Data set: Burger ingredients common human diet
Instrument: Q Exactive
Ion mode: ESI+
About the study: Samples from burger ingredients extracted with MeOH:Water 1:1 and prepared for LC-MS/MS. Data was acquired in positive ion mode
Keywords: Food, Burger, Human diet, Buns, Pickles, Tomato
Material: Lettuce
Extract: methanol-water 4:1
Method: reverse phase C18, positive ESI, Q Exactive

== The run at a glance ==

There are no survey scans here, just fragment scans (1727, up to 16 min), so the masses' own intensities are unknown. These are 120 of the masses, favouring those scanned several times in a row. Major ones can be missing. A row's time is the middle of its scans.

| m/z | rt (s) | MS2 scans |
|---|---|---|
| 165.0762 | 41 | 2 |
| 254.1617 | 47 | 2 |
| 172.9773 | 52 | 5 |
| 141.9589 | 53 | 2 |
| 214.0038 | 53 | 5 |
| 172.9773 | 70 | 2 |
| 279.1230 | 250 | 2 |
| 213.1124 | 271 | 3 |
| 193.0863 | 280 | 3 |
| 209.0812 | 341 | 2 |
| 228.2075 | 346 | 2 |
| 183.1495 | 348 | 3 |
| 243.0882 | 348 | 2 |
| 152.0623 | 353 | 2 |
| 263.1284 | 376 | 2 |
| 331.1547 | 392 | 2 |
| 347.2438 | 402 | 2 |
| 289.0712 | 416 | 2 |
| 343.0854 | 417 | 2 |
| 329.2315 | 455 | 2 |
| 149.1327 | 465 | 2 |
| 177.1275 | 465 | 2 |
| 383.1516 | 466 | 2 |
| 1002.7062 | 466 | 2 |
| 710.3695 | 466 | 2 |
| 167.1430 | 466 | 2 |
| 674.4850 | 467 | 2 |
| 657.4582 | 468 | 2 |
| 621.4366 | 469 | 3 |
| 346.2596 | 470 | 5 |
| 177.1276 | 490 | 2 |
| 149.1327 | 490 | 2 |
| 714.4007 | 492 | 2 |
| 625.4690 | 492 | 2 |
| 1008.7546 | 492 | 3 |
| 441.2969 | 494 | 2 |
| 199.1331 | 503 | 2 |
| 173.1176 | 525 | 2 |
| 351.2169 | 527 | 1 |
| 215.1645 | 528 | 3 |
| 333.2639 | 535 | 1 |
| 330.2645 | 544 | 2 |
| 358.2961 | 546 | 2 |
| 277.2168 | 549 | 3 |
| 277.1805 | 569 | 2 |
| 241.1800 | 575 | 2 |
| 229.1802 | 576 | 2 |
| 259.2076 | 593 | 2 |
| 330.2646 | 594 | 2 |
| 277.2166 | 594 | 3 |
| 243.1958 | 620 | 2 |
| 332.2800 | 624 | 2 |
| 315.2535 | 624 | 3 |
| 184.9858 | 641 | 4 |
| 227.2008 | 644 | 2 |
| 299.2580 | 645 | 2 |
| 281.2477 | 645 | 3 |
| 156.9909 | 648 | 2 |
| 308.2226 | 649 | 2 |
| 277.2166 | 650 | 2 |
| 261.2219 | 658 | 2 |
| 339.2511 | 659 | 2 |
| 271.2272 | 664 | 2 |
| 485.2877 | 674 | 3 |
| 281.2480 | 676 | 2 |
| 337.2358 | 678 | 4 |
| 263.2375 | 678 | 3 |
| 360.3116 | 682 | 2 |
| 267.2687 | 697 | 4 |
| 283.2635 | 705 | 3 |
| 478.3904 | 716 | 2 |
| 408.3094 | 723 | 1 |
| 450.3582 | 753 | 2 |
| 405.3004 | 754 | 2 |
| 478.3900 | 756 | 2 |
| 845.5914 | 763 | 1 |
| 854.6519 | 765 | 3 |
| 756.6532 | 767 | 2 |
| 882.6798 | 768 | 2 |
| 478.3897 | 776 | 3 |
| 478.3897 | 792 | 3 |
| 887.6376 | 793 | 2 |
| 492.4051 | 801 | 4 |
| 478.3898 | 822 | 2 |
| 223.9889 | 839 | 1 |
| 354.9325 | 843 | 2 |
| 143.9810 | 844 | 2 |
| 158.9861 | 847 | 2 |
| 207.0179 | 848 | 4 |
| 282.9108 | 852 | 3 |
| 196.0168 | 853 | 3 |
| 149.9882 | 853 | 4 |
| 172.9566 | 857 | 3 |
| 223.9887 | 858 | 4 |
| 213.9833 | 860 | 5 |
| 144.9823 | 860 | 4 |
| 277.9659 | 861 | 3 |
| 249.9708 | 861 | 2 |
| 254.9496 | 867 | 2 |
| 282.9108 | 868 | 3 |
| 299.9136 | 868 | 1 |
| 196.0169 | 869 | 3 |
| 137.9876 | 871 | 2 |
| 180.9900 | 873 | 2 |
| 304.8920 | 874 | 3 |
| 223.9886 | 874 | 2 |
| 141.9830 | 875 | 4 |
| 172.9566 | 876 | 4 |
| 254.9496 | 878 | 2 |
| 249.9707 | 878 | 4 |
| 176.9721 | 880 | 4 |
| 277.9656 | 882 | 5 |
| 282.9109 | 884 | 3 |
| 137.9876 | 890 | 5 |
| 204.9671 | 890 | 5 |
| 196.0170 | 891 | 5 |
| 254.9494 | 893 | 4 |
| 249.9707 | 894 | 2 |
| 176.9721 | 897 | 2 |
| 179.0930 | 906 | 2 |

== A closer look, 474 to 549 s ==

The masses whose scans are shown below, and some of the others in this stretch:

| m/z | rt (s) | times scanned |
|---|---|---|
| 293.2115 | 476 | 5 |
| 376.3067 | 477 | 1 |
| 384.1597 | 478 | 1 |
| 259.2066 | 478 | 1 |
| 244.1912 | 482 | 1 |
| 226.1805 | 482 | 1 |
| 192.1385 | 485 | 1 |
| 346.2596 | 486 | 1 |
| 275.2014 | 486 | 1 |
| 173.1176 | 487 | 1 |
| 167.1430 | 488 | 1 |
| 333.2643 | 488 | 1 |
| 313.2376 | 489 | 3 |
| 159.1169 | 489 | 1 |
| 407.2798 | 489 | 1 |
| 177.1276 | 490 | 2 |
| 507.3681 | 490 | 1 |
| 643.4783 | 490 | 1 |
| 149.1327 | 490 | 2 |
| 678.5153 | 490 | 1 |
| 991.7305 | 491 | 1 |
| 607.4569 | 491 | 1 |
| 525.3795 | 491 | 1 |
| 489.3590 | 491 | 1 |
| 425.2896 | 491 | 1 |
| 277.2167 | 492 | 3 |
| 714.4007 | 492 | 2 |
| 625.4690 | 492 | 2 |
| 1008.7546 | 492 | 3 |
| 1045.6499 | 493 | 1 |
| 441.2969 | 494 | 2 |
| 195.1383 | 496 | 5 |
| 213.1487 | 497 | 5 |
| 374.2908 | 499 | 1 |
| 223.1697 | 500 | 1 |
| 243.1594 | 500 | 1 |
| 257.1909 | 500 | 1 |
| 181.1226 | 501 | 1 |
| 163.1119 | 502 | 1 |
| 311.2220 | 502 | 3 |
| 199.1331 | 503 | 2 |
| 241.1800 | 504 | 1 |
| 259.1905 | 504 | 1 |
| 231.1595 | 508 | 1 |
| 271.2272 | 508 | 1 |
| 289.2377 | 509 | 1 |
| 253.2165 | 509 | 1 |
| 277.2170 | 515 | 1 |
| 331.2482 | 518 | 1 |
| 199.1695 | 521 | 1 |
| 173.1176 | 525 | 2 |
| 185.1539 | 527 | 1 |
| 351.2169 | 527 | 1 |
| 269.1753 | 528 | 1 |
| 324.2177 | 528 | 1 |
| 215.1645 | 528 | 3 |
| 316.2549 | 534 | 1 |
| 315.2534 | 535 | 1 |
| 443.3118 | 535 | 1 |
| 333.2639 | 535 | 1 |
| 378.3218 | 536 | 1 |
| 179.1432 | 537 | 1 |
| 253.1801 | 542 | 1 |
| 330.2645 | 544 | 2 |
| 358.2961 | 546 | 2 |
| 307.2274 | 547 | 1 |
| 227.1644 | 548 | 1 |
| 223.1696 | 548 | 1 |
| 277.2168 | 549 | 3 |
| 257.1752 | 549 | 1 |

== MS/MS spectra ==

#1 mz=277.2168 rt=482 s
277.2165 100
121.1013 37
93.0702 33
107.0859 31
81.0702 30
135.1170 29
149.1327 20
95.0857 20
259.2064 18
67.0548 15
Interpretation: The ion is C18H29O2+. Confidence 1.00. Likely class: Fatty Acyls.
Peaks: m/z 67.0548 C5H7+ | m/z 81.0702 C6H9+ | m/z 93.0702 C7H9+ | m/z 95.0857 C7H11+ | m/z 107.0859 C8H11+ | m/z 135.1170 C10H15+ | m/z 149.1327 C11H17+ | m/z 259.2064 C18H27O+ | m/z 277.2165 C18H29O2+ precursor

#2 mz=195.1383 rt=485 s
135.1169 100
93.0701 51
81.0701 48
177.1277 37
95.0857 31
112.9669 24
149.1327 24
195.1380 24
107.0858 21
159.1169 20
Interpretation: The ion is C12H19O2+. Confidence 1.00.
Peaks: m/z 81.0701 C6H9+ | m/z 93.0701 C7H9+ | m/z 95.0857 C7H11+ | m/z 107.0858 C8H11+ | m/z 135.1169 C10H15+ | m/z 149.1327 C11H17+ | m/z 159.1169 C12H15+ | m/z 177.1277 C12H17O+ | m/z 195.1380 C12H19O2+ precursor

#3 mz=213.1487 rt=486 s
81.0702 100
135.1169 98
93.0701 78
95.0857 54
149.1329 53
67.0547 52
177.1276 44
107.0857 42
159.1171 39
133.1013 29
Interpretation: The ion is C12H21O3+. Confidence 1.00.
Peaks: m/z 67.0547 C5H7+ | m/z 81.0702 C6H9+ | m/z 93.0701 C7H9+ | m/z 95.0857 C7H11+ | m/z 107.0857 C8H11+ | m/z 133.1013 C10H13+ | m/z 135.1169 C10H15+ | m/z 149.1329 C11H17+ | m/z 159.1171 C12H15+ | m/z 177.1276 C12H17O+

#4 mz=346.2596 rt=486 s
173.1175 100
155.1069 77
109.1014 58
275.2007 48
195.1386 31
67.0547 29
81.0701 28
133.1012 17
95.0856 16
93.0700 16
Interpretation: The ion is C18H36NO5+. Confidence 1.00. Likely class: Fatty Acyls.
Peaks: m/z 67.0547 C5H7+ | m/z 81.0701 C6H9+ | m/z 93.0700 C7H9+ | m/z 95.0856 C7H11+ | m/z 109.1014 C8H13+ | m/z 133.1012 C10H13+ | m/z 155.1069 C9H15O2+ | m/z 173.1175 C9H17O3+ | m/z 275.2007 C18H27O2+

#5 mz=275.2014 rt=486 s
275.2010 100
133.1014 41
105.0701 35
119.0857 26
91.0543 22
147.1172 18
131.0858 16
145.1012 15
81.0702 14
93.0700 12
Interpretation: The ion is C18H27O2+. Confidence 1.00.
Peaks: m/z 81.0702 C6H9+ | m/z 91.0543 C7H7+ | m/z 93.0700 C7H9+ | m/z 105.0701 C8H9+ | m/z 119.0857 C9H11+ | m/z 131.0858 C10H11+ | m/z 133.1014 C10H13+ | m/z 145.1012 C11H13+ | m/z 147.1172 C11H15+ | m/z 275.2010 C18H27O2+ precursor

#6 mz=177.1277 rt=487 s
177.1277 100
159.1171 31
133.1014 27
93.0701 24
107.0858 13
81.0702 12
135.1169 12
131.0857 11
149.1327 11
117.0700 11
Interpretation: The ion is C12H17O+. Confidence 1.00.
Peaks: m/z 81.0702 C6H9+ | m/z 93.0701 C7H9+ | m/z 107.0858 C8H11+ | m/z 117.0700 C9H9+ | m/z 131.0857 C10H11+ | m/z 133.1014 C10H13+ | m/z 135.1169 C10H15+ | m/z 149.1327 C11H17+ | m/z 159.1171 C12H15+ | m/z 177.1277 C12H17O+ precursor

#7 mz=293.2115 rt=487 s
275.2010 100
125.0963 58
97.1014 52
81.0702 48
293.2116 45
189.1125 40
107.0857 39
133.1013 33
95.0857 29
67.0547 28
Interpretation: The ion is C18H29O3+. Confidence 1.00. Likely class: Fatty Acyls.
Peaks: m/z 67.0547 C5H7+ | m/z 81.0702 C6H9+ | m/z 95.0857 C7H11+ | m/z 97.1014 C7H13+ | m/z 107.0857 C8H11+ | m/z 125.0963 C8H13O+ | m/z 133.1013 C10H13+ | m/z 275.2010 C18H27O2+ | m/z 293.2116 C18H29O3+ precursor

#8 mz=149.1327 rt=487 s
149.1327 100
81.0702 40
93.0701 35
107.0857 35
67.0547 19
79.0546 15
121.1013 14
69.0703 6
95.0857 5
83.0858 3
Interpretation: The ion is C11H17+. Confidence 1.00.
Peaks: m/z 67.0547 C5H7+ | m/z 69.0703 C5H9+ | m/z 79.0546 C6H7+ | m/z 81.0702 C6H9+ | m/z 83.0858 C6H11+ | m/z 93.0701 C7H9+ | m/z 95.0857 C7H11+ | m/z 107.0857 C8H11+ | m/z 149.1327 C11H17+ precursor

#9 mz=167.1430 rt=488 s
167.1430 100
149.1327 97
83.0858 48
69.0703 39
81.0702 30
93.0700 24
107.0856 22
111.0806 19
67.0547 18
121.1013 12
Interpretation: The ion is C11H19O+. Confidence 1.00.
Peaks: m/z 67.0547 C5H7+ | m/z 69.0703 C5H9+ | m/z 81.0702 C6H9+ | m/z 83.0858 C6H11+ | m/z 93.0700 C7H9+ | m/z 107.0856 C8H11+ | m/z 111.0806 C7H11O+ | m/z 149.1327 C11H17+ | m/z 167.1430 C11H19O+ precursor

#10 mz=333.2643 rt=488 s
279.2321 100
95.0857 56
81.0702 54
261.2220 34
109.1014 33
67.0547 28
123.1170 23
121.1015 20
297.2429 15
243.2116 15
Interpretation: Likely formula C18H36O5 ([M+H]+, ion C18H37O5+). Confidence 0.97. Likely class: Fatty Acyls.
Ranked candidates for C18H36O5 [M+H]+: 5% CCCCCC(O)C(O)CC(O)CCCCCCCCC(=O)O (in silico) | 4% 9,10,13-trihydroxystearic acid, CCCCCC(O)CCC(O)C(O)CCCCCCCC(=O)O | 3% 9,12,13-trihydroxyoctadecanoic acid, CCCCCC(O)C(O)CCC(O)CCCCCCCC(=O)O (in silico) | 88% none of these
Peaks: m/z 67.0547 C5H7+ | m/z 81.0702 C6H9+ | m/z 95.0857 C7H11+ | m/z 109.1014 C8H13+ | m/z 123.1170 C9H15+ | m/z 243.2116 C18H27+ | m/z 261.2220 C18H29O+ | m/z 279.2321 C18H31O2+ | m/z 297.2429 C18H33O3+

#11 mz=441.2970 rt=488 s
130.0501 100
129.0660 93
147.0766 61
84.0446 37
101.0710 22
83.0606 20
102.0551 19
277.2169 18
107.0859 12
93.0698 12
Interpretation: Likely formula C23H40N2O6 ([M+H]+, ion C23H41N2O6+). Confidence 0.91. Likely class: Carboxylic acids and derivatives.
Peaks: m/z 83.0606 C4H7N2+ | m/z 84.0446 C4H6NO+ | m/z 93.0698 C7H9+ | m/z 101.0710 C4H9N2O+ | m/z 102.0551 C4H8NO2+ | m/z 107.0859 C8H11+ | m/z 129.0660 C5H9N2O2+ | m/z 130.0501 C5H8NO3+ | m/z 147.0766 C5H11N2O3+ | m/z 277.2169 C18H29O2+

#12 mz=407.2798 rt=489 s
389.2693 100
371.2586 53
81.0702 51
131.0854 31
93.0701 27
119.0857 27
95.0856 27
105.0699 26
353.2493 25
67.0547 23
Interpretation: Likely formula C24H38O5 ([M+H]+, ion C24H39O5+). Confidence 0.83. Likely class: Steroids and steroid derivatives.
Ranked candidates for C24H38O5 [M+H]+: 5% CC(CCC(=O)O)C1CCC2C3C(=O)C(O)C4CC(O)CCC4(C)C3CCC12C | 4% 3alpha,12beta-Dihydroxy-11-oxo-5beta-cholan-24-oic Acid, CC(CCC(=O)O)C1CCC2C3CCC4CC(O)CCC4(C)C3C(=O)C(O)C12C | 3% CC(CCC(=O)O)C1CCC2C3C(=O)CC4CC(O)CCC4(C)C3C(O)CC12C | 3% CC12CCC(O)CC1C(=O)CC1C2CCC2(C)C(C(CO)CCC(=O)O)CCC12 (in silico) | 85% none of these
Peaks: m/z 67.0547 C5H7+ | m/z 81.0702 C6H9+ | m/z 93.0701 C7H9+ | m/z 95.0856 C7H11+ | m/z 105.0699 C8H9+ | m/z 119.0857 C9H11+ | m/z 131.0854 C10H11+ | m/z 353.2493 C24H33O2+ | m/z 371.2586 C24H35O3+ | m/z 389.2693 C24H37O4+

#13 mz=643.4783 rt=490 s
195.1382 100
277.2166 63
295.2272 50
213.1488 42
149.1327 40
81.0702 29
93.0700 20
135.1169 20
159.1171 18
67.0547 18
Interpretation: The ion is C36H67O9+. Another ion of the same compound would help confirm this. Confidence 0.93.
Peaks: m/z 67.0547 C5H7+ | m/z 81.0702 C6H9+ | m/z 93.0700 C7H9+ | m/z 135.1169 C10H15+ | m/z 149.1327 C11H17+ | m/z 159.1171 C12H15+ | m/z 195.1382 C12H19O2+ | m/z 213.1488 C12H21O3+ | m/z 277.2166 C18H29O2+ | m/z 295.2272 C18H31O3+

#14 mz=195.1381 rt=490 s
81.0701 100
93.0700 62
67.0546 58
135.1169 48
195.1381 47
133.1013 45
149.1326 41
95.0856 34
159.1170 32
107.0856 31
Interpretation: The ion is C12H19O2+. Confidence 1.00.
Peaks: m/z 67.0546 C5H7+ | m/z 81.0701 C6H9+ | m/z 93.0700 C7H9+ | m/z 95.0856 C7H11+ | m/z 107.0856 C8H11+ | m/z 133.1013 C10H13+ | m/z 135.1169 C10H15+ | m/z 149.1326 C11H17+ | m/z 159.1170 C12H15+ | m/z 195.1381 C12H19O2+ precursor

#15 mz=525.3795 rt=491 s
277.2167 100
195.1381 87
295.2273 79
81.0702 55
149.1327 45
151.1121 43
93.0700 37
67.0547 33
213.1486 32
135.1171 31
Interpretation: The ion is C30H53O7+. Another ion of the same compound would help confirm this. Confidence 0.93.
Peaks: m/z 67.0547 C5H7+ | m/z 81.0702 C6H9+ | m/z 93.0700 C7H9+ | m/z 135.1171 C10H15+ | m/z 149.1327 C11H17+ | m/z 151.1121 C10H15O+ | m/z 195.1381 C12H19O2+ | m/z 213.1486 C12H21O3+ | m/z 277.2167 C18H29O2+ | m/z 295.2273 C18H31O3+

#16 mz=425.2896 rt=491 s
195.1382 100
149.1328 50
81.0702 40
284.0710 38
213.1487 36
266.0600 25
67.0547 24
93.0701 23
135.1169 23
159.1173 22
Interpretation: The ion is C24H41O6+. Confidence 0.97.
Peaks: m/z 67.0547 C5H7+ | m/z 81.0702 C6H9+ | m/z 93.0701 C7H9+ | m/z 135.1169 C10H15+ | m/z 149.1328 C11H17+ | m/z 159.1173 C12H15+ | m/z 195.1382 C12H19O2+ | m/z 213.1487 C12H21O3+

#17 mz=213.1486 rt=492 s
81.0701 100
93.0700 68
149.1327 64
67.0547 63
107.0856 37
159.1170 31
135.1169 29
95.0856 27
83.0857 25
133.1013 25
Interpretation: The ion is C12H21O3+. Confidence 1.00.
Peaks: m/z 67.0547 C5H7+ | m/z 81.0701 C6H9+ | m/z 83.0857 C6H11+ | m/z 93.0700 C7H9+ | m/z 95.0856 C7H11+ | m/z 107.0856 C8H11+ | m/z 133.1013 C10H13+ | m/z 135.1169 C10H15+ | m/z 149.1327 C11H17+ | m/z 159.1170 C12H15+

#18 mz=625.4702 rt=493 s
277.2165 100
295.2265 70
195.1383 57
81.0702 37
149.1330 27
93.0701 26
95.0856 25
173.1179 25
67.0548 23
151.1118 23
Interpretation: The ion is C36H65O8+. Confidence 0.96.
Peaks: m/z 67.0548 C5H7+ | m/z 81.0702 C6H9+ | m/z 93.0701 C7H9+ | m/z 95.0856 C7H11+ | m/z 149.1330 C11H17+ | m/z 151.1118 C10H15O+ | m/z 173.1179 C9H17O3+ | m/z 195.1383 C12H19O2+ | m/z 277.2165 C18H29O2+ | m/z 295.2265 C18H31O3+

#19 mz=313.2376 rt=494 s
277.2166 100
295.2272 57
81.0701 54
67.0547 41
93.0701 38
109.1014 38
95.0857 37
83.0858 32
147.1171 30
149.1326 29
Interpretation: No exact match. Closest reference: FA 18:2;O3 ([M+H-H2O]+ 311.2217), shifted by +2.0157 (+H2). Ion formula C18H33O4+. Likely change: two more hydrogens (a reduced form). The link is tentative.
Peaks: m/z 67.0547 C5H7+ | m/z 81.0701 C6H9+ | m/z 83.0858 C6H11+ | m/z 93.0701 C7H9+ | m/z 95.0857 C7H11+ | m/z 109.1014 C8H13+ | m/z 147.1171 C11H15+ | m/z 149.1326 C11H17+ | m/z 277.2166 C18H29O2+ | m/z 295.2272 C18H31O3+

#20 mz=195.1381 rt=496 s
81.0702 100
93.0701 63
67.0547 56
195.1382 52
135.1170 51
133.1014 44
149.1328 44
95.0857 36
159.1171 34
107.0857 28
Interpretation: The ion is C12H19O2+. Confidence 1.00.
Peaks: m/z 67.0547 C5H7+ | m/z 81.0702 C6H9+ | m/z 93.0701 C7H9+ | m/z 95.0857 C7H11+ | m/z 107.0857 C8H11+ | m/z 133.1014 C10H13+ | m/z 135.1170 C10H15+ | m/z 149.1328 C11H17+ | m/z 159.1171 C12H15+ | m/z 195.1382 C12H19O2+ precursor

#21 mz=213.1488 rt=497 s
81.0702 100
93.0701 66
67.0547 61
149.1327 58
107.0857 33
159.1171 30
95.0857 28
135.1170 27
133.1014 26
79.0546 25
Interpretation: The ion is C12H21O3+. Confidence 1.00.
Peaks: m/z 67.0547 C5H7+ | m/z 79.0546 C6H7+ | m/z 81.0702 C6H9+ | m/z 93.0701 C7H9+ | m/z 95.0857 C7H11+ | m/z 107.0857 C8H11+ | m/z 133.1014 C10H13+ | m/z 135.1170 C10H15+ | m/z 149.1327 C11H17+ | m/z 159.1171 C12H15+

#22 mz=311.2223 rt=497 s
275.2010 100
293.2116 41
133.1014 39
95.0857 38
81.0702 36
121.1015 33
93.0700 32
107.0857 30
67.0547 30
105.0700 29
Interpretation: The ion is C18H31O4+. Confidence 1.00. Likely class: Fatty Acyls.
Peaks: m/z 67.0547 C5H7+ | m/z 81.0702 C6H9+ | m/z 93.0700 C7H9+ | m/z 95.0857 C7H11+ | m/z 105.0700 C8H9+ | m/z 107.0857 C8H11+ | m/z 133.1014 C10H13+ | m/z 275.2010 C18H27O2+ | m/z 293.2116 C18H29O3+

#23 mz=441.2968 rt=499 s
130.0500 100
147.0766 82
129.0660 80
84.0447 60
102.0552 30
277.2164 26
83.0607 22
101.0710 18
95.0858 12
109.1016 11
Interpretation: Likely formula C23H40N2O6 ([M+H]+, ion C23H41N2O6+). Confidence 0.91. Likely class: Carboxylic acids and derivatives.
Peaks: m/z 83.0607 C4H7N2+ | m/z 84.0447 C4H6NO+ | m/z 95.0858 C7H11+ | m/z 101.0710 C4H9N2O+ | m/z 102.0552 C4H8NO2+ | m/z 109.1016 C8H13+ | m/z 129.0660 C5H9N2O2+ | m/z 130.0500 C5H8NO3+ | m/z 147.0766 C5H11N2O3+ | m/z 277.2164 C18H29O2+

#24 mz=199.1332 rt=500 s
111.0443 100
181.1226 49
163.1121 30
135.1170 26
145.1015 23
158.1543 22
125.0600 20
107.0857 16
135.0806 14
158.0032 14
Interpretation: The ion is C11H19O3+. Confidence 1.00.
Peaks: m/z 107.0857 C8H11+ | m/z 111.0443 C6H7O2+ | m/z 125.0600 C7H9O2+ | m/z 135.0806 C9H11O+ | m/z 135.1170 C10H15+ | m/z 145.1015 C11H13+ | m/z 163.1121 C11H15O+ | m/z 181.1226 C11H17O2+

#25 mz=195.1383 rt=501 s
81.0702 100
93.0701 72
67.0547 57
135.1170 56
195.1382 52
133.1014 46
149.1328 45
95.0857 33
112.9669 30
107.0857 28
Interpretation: The ion is C12H19O2+. Confidence 1.00.
Peaks: m/z 67.0547 C5H7+ | m/z 81.0702 C6H9+ | m/z 93.0701 C7H9+ | m/z 95.0857 C7H11+ | m/z 107.0857 C8H11+ | m/z 133.1014 C10H13+ | m/z 135.1170 C10H15+ | m/z 149.1328 C11H17+ | m/z 195.1382 C12H19O2+ precursor

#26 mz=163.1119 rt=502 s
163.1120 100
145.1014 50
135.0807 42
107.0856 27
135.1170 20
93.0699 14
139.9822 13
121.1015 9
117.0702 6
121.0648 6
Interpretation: The ion is C11H15O+. Confidence 1.00.
Peaks: m/z 93.0699 C7H9+ | m/z 107.0856 C8H11+ | m/z 117.0702 C9H9+ | m/z 121.0648 C8H9O+ | m/z 135.0807 C9H11O+ | m/z 135.1170 C10H15+ | m/z 145.1014 C11H13+ | m/z 163.1120 C11H15O+ precursor

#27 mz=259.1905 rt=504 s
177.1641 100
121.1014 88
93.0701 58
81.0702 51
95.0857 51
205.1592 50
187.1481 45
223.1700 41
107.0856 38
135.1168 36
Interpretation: Likely formula C14H26O4 ([M+H]+, ion C14H27O4+). Confidence 0.90.
Peaks: m/z 81.0702 C6H9+ | m/z 93.0701 C7H9+ | m/z 95.0857 C7H11+ | m/z 107.0856 C8H11+ | m/z 135.1168 C10H15+ | m/z 177.1641 C13H21+ | m/z 187.1481 C14H19+ | m/z 205.1592 C14H21O+ | m/z 223.1700 C14H23O2+

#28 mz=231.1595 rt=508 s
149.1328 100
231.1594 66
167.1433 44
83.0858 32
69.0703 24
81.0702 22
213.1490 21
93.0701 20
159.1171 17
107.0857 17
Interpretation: Likely formula C12H22O4 ([M+H]+, ion C12H23O4+). Confidence 0.97. Likely class: Fatty Acyls.
Ranked candidates for C12H22O4 [M+H]+: 39% Dodecanedioic acid, O=C(O)CCCCCCCCCCC(=O)O | 61% none of these
Peaks: m/z 69.0703 C5H9+ | m/z 81.0702 C6H9+ | m/z 83.0858 C6H11+ | m/z 93.0701 C7H9+ | m/z 107.0857 C8H11+ | m/z 149.1328 C11H17+ | m/z 159.1171 C12H15+ | m/z 167.1433 C11H19O+ | m/z 213.1490 C12H21O3+ | m/z 231.1594 C12H23O4+ precursor

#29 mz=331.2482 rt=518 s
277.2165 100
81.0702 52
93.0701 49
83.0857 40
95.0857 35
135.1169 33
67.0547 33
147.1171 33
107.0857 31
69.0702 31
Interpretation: Likely formula C18H34O5 ([M+H]+, ion C18H35O5+). Confidence 0.98. Likely class: Fatty Acyls.
Peaks: m/z 67.0547 C5H7+ | m/z 69.0702 C5H9+ | m/z 81.0702 C6H9+ | m/z 83.0857 C6H11+ | m/z 93.0701 C7H9+ | m/z 95.0857 C7H11+ | m/z 107.0857 C8H11+ | m/z 135.1169 C10H15+ | m/z 147.1171 C11H15+ | m/z 277.2165 C18H29O2+

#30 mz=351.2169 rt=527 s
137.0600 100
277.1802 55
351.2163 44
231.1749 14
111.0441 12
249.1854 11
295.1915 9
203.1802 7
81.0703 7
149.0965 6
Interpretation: The ion is C20H31O5+. Confidence 0.99.
Peaks: m/z 81.0703 C6H9+ | m/z 111.0441 C6H7O2+ | m/z 137.0600 C8H9O2+ | m/z 149.0965 C10H13O+ | m/z 203.1802 C15H23+ | m/z 231.1749 C16H23O+ | m/z 249.1854 C16H25O2+ | m/z 277.1802 C17H25O3+ | m/z 295.1915 C17H27O4+ | m/z 351.2163 C20H31O5+ precursor

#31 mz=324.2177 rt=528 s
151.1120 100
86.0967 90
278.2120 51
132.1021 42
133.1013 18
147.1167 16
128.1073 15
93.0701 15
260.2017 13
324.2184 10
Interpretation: Level 2: JA-L-Ile | C18H29NO4 | [M+H]+ | CCC=CCC1C(=O)CCC1CC(=O)NC(C(=O)O)C(C)CC No standard was run, so an isomer is possible. Class: Organic acids and derivatives / Carboxylic acids and derivatives.
Peaks: m/z 86.0967 C5H12N+ | m/z 93.0701 C7H9+ | m/z 128.1073 C7H14NO+ | m/z 132.1021 C6H14NO2+ | m/z 133.1013 C10H13+ | m/z 147.1167 C11H15+ | m/z 151.1120 C10H15O+ | m/z 260.2017 C17H26NO+ | m/z 278.2120 C17H28NO2+ | m/z 324.2184 C18H30NO4+ precursor

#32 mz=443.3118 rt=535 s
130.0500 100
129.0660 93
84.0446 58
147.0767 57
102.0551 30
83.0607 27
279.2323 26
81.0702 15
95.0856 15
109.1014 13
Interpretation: Likely formula C23H42N2O6 ([M+H]+, ion C23H43N2O6+). Confidence 0.94. Likely class: Carboxylic acids and derivatives.
Peaks: m/z 81.0702 C6H9+ | m/z 83.0607 C4H7N2+ | m/z 84.0446 C4H6NO+ | m/z 95.0856 C7H11+ | m/z 102.0551 C4H8NO2+ | m/z 109.1014 C8H13+ | m/z 129.0660 C5H9N2O2+ | m/z 130.0500 C5H8NO3+ | m/z 147.0767 C5H11N2O3+ | m/z 279.2323 C18H31O2+

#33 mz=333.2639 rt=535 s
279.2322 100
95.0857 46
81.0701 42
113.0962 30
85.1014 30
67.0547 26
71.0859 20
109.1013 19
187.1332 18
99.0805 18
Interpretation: Likely formula C18H36O5 ([M+H]+, ion C18H37O5+). Confidence 0.97. Likely class: Fatty Acyls.
Ranked candidates for C18H36O5 [M+H]+: 5% CCCCCC(O)C(O)CC(O)CCCCCCCCC(=O)O (in silico) | 4% 9,10,13-trihydroxystearic acid, CCCCCC(O)CCC(O)C(O)CCCCCCCC(=O)O | 3% 9,12,13-trihydroxyoctadecanoic acid, CCCCCC(O)C(O)CCC(O)CCCCCCCC(=O)O (in silico) | 88% none of these
Peaks: m/z 67.0547 C5H7+ | m/z 71.0859 C5H11+ | m/z 81.0701 C6H9+ | m/z 85.1014 C6H13+ | m/z 95.0857 C7H11+ | m/z 99.0805 C6H11O+ | m/z 109.1013 C8H13+ | m/z 113.0962 C7H13O+ | m/z 187.1332 C10H19O3+ | m/z 279.2322 C18H31O2+

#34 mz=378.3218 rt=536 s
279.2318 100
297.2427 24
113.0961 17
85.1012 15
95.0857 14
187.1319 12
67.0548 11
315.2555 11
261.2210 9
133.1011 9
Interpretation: The ion is C20H44NO5+. Confidence 0.94.
Peaks: m/z 67.0548 C5H7+ | m/z 85.1012 C6H13+ | m/z 95.0857 C7H11+ | m/z 113.0961 C7H13O+ | m/z 133.1011 C10H13+ | m/z 261.2210 C18H29O+ | m/z 279.2318 C18H31O2+ | m/z 297.2427 C18H33O3+

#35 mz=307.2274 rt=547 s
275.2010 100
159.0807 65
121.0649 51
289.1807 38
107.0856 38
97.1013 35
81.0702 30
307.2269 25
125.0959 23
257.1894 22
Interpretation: The ion is C19H31O3+. Confidence 1.00.
Peaks: m/z 81.0702 C6H9+ | m/z 97.1013 C7H13+ | m/z 107.0856 C8H11+ | m/z 121.0649 C8H9O+ | m/z 125.0959 C8H13O+ | m/z 159.0807 C11H11O+ | m/z 257.1894 C18H25O+ | m/z 275.2010 C18H27O2+ | m/z 307.2269 C19H31O3+ precursor

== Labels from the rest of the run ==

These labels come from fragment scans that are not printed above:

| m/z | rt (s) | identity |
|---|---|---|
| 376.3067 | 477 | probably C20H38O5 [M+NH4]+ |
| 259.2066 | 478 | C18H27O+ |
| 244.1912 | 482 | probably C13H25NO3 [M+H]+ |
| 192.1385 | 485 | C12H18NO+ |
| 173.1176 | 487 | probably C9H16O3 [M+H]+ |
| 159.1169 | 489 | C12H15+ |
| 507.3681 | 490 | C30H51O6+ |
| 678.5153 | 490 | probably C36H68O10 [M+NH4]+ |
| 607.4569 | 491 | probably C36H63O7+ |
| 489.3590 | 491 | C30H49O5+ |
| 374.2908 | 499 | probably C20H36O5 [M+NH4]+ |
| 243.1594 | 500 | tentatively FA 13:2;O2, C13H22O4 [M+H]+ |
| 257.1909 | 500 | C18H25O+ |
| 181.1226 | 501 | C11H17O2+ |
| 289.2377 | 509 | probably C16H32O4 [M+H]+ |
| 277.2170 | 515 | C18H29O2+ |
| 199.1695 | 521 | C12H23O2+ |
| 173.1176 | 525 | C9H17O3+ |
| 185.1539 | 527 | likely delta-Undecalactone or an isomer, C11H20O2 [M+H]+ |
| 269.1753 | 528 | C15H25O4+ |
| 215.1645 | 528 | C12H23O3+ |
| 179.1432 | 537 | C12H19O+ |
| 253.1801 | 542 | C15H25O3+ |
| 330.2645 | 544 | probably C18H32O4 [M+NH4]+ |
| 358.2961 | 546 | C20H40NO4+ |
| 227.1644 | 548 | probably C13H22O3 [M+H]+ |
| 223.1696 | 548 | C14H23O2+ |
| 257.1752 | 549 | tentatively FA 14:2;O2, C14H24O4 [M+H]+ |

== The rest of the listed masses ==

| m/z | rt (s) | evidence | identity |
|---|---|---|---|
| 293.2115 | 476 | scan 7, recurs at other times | C18H29O3+ (perhaps background, or a peak's tail) |
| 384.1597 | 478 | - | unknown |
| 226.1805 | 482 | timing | probably [M+H-H2O]+ of the molecule that gives 244.1912 (C13H25NO3) |
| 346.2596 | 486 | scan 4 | C18H36NO5+ |
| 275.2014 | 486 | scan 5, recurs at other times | C18H27O2+ (perhaps background, or a peak's tail) |
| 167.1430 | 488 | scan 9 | C11H19O+ |
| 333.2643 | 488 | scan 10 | probably C18H36O5 [M+H]+ |
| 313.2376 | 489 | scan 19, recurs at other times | C18H33O4+ (perhaps background, or a peak's tail) |
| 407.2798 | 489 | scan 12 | probably C24H38O5 [M+H]+ |
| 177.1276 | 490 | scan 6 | C12H17O+ |
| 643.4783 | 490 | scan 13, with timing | probably [M+H-H2O]+ of the molecule that gives 678.5153 (C36H68O10) |
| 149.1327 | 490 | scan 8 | C11H17+ |
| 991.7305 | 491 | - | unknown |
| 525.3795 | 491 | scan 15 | probably C30H53O7+ |
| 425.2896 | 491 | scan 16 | C24H41O6+ |
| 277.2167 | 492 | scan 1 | C18H29O2+ |
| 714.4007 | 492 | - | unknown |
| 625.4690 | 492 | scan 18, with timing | probably [M+H-2H2O]+ of the molecule that gives 678.5153 (C36H68O10) |
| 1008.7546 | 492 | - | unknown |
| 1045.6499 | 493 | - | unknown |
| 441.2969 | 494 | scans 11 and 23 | probably C23H40N2O6 [M+H]+ |
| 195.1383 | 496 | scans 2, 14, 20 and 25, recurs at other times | C12H19O2+ (perhaps background, or a peak's tail) |
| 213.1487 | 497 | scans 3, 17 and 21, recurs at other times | C12H21O3+ (perhaps background, or a peak's tail) |
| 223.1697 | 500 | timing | probably [M+H-2H2O]+ of the molecule that gives 259.1905 (C14H26O4) |
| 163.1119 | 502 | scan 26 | C11H15O+ |
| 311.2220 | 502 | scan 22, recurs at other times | C18H31O4+ (perhaps background, or a peak's tail) |
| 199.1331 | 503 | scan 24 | C11H19O3+ |
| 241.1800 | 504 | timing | probably [M+H-H2O]+ of the molecule that gives 259.1905 (C14H26O4) |
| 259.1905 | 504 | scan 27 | probably C14H26O4 [M+H]+ |
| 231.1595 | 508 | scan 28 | probably C12H22O4 [M+H]+ |
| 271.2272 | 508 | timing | probably [M+H-H2O]+ of the molecule that gives 289.2377 (C16H32O4) |
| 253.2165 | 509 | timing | probably [M+H-2H2O]+ of the molecule that gives 289.2377 (C16H32O4) |
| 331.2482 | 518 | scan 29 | probably C18H34O5 [M+H]+ |
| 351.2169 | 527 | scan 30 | C20H31O5+ |
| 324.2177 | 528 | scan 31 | putatively JA-L-Ile or an isomer, C18H29NO4 [M+H]+ |
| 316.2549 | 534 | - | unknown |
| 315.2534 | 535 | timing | probably [M+H-H2O]+ of the molecule that gives 333.2639 (C18H36O5) |
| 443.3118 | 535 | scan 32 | probably C23H42N2O6 [M+H]+ |
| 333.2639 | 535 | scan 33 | probably C18H36O5 [M+H]+ |
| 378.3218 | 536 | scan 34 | C20H44NO5+ |
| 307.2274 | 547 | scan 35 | C19H31O3+ |
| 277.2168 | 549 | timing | probably [M+H-2H2O]+ of the molecule that gives 330.2645 (C18H32O4) |

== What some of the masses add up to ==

- At 482 s, 2 masses probably come from one molecule, C13H25NO3: 244.1912 [M+H]+ and 226.1805 [M+H-H2O]+.
- At 490 s, 3 masses probably come from one molecule, C36H68O10: 678.5153 [M+NH4]+, 643.4783 [M+H-H2O]+ and 625.4690 [M+H-2H2O]+.
- At 504 s, 3 masses probably come from one molecule, C14H26O4: 259.1905 [M+H]+, 241.1800 [M+H-H2O]+ and 223.1697 [M+H-2H2O]+.
- At 509 s, 3 masses probably come from one molecule, C16H32O4: 289.2377 [M+H]+, 271.2272 [M+H-H2O]+ and 253.2165 [M+H-2H2O]+.
- At 535 s, 2 masses probably come from one molecule, C18H36O5: 333.2639 [M+H]+ and 315.2534 [M+H-H2O]+.
- At 544 s, 2 masses probably come from one molecule, C18H32O4: 330.2645 [M+NH4]+ and 277.2168 [M+H-2H2O]+.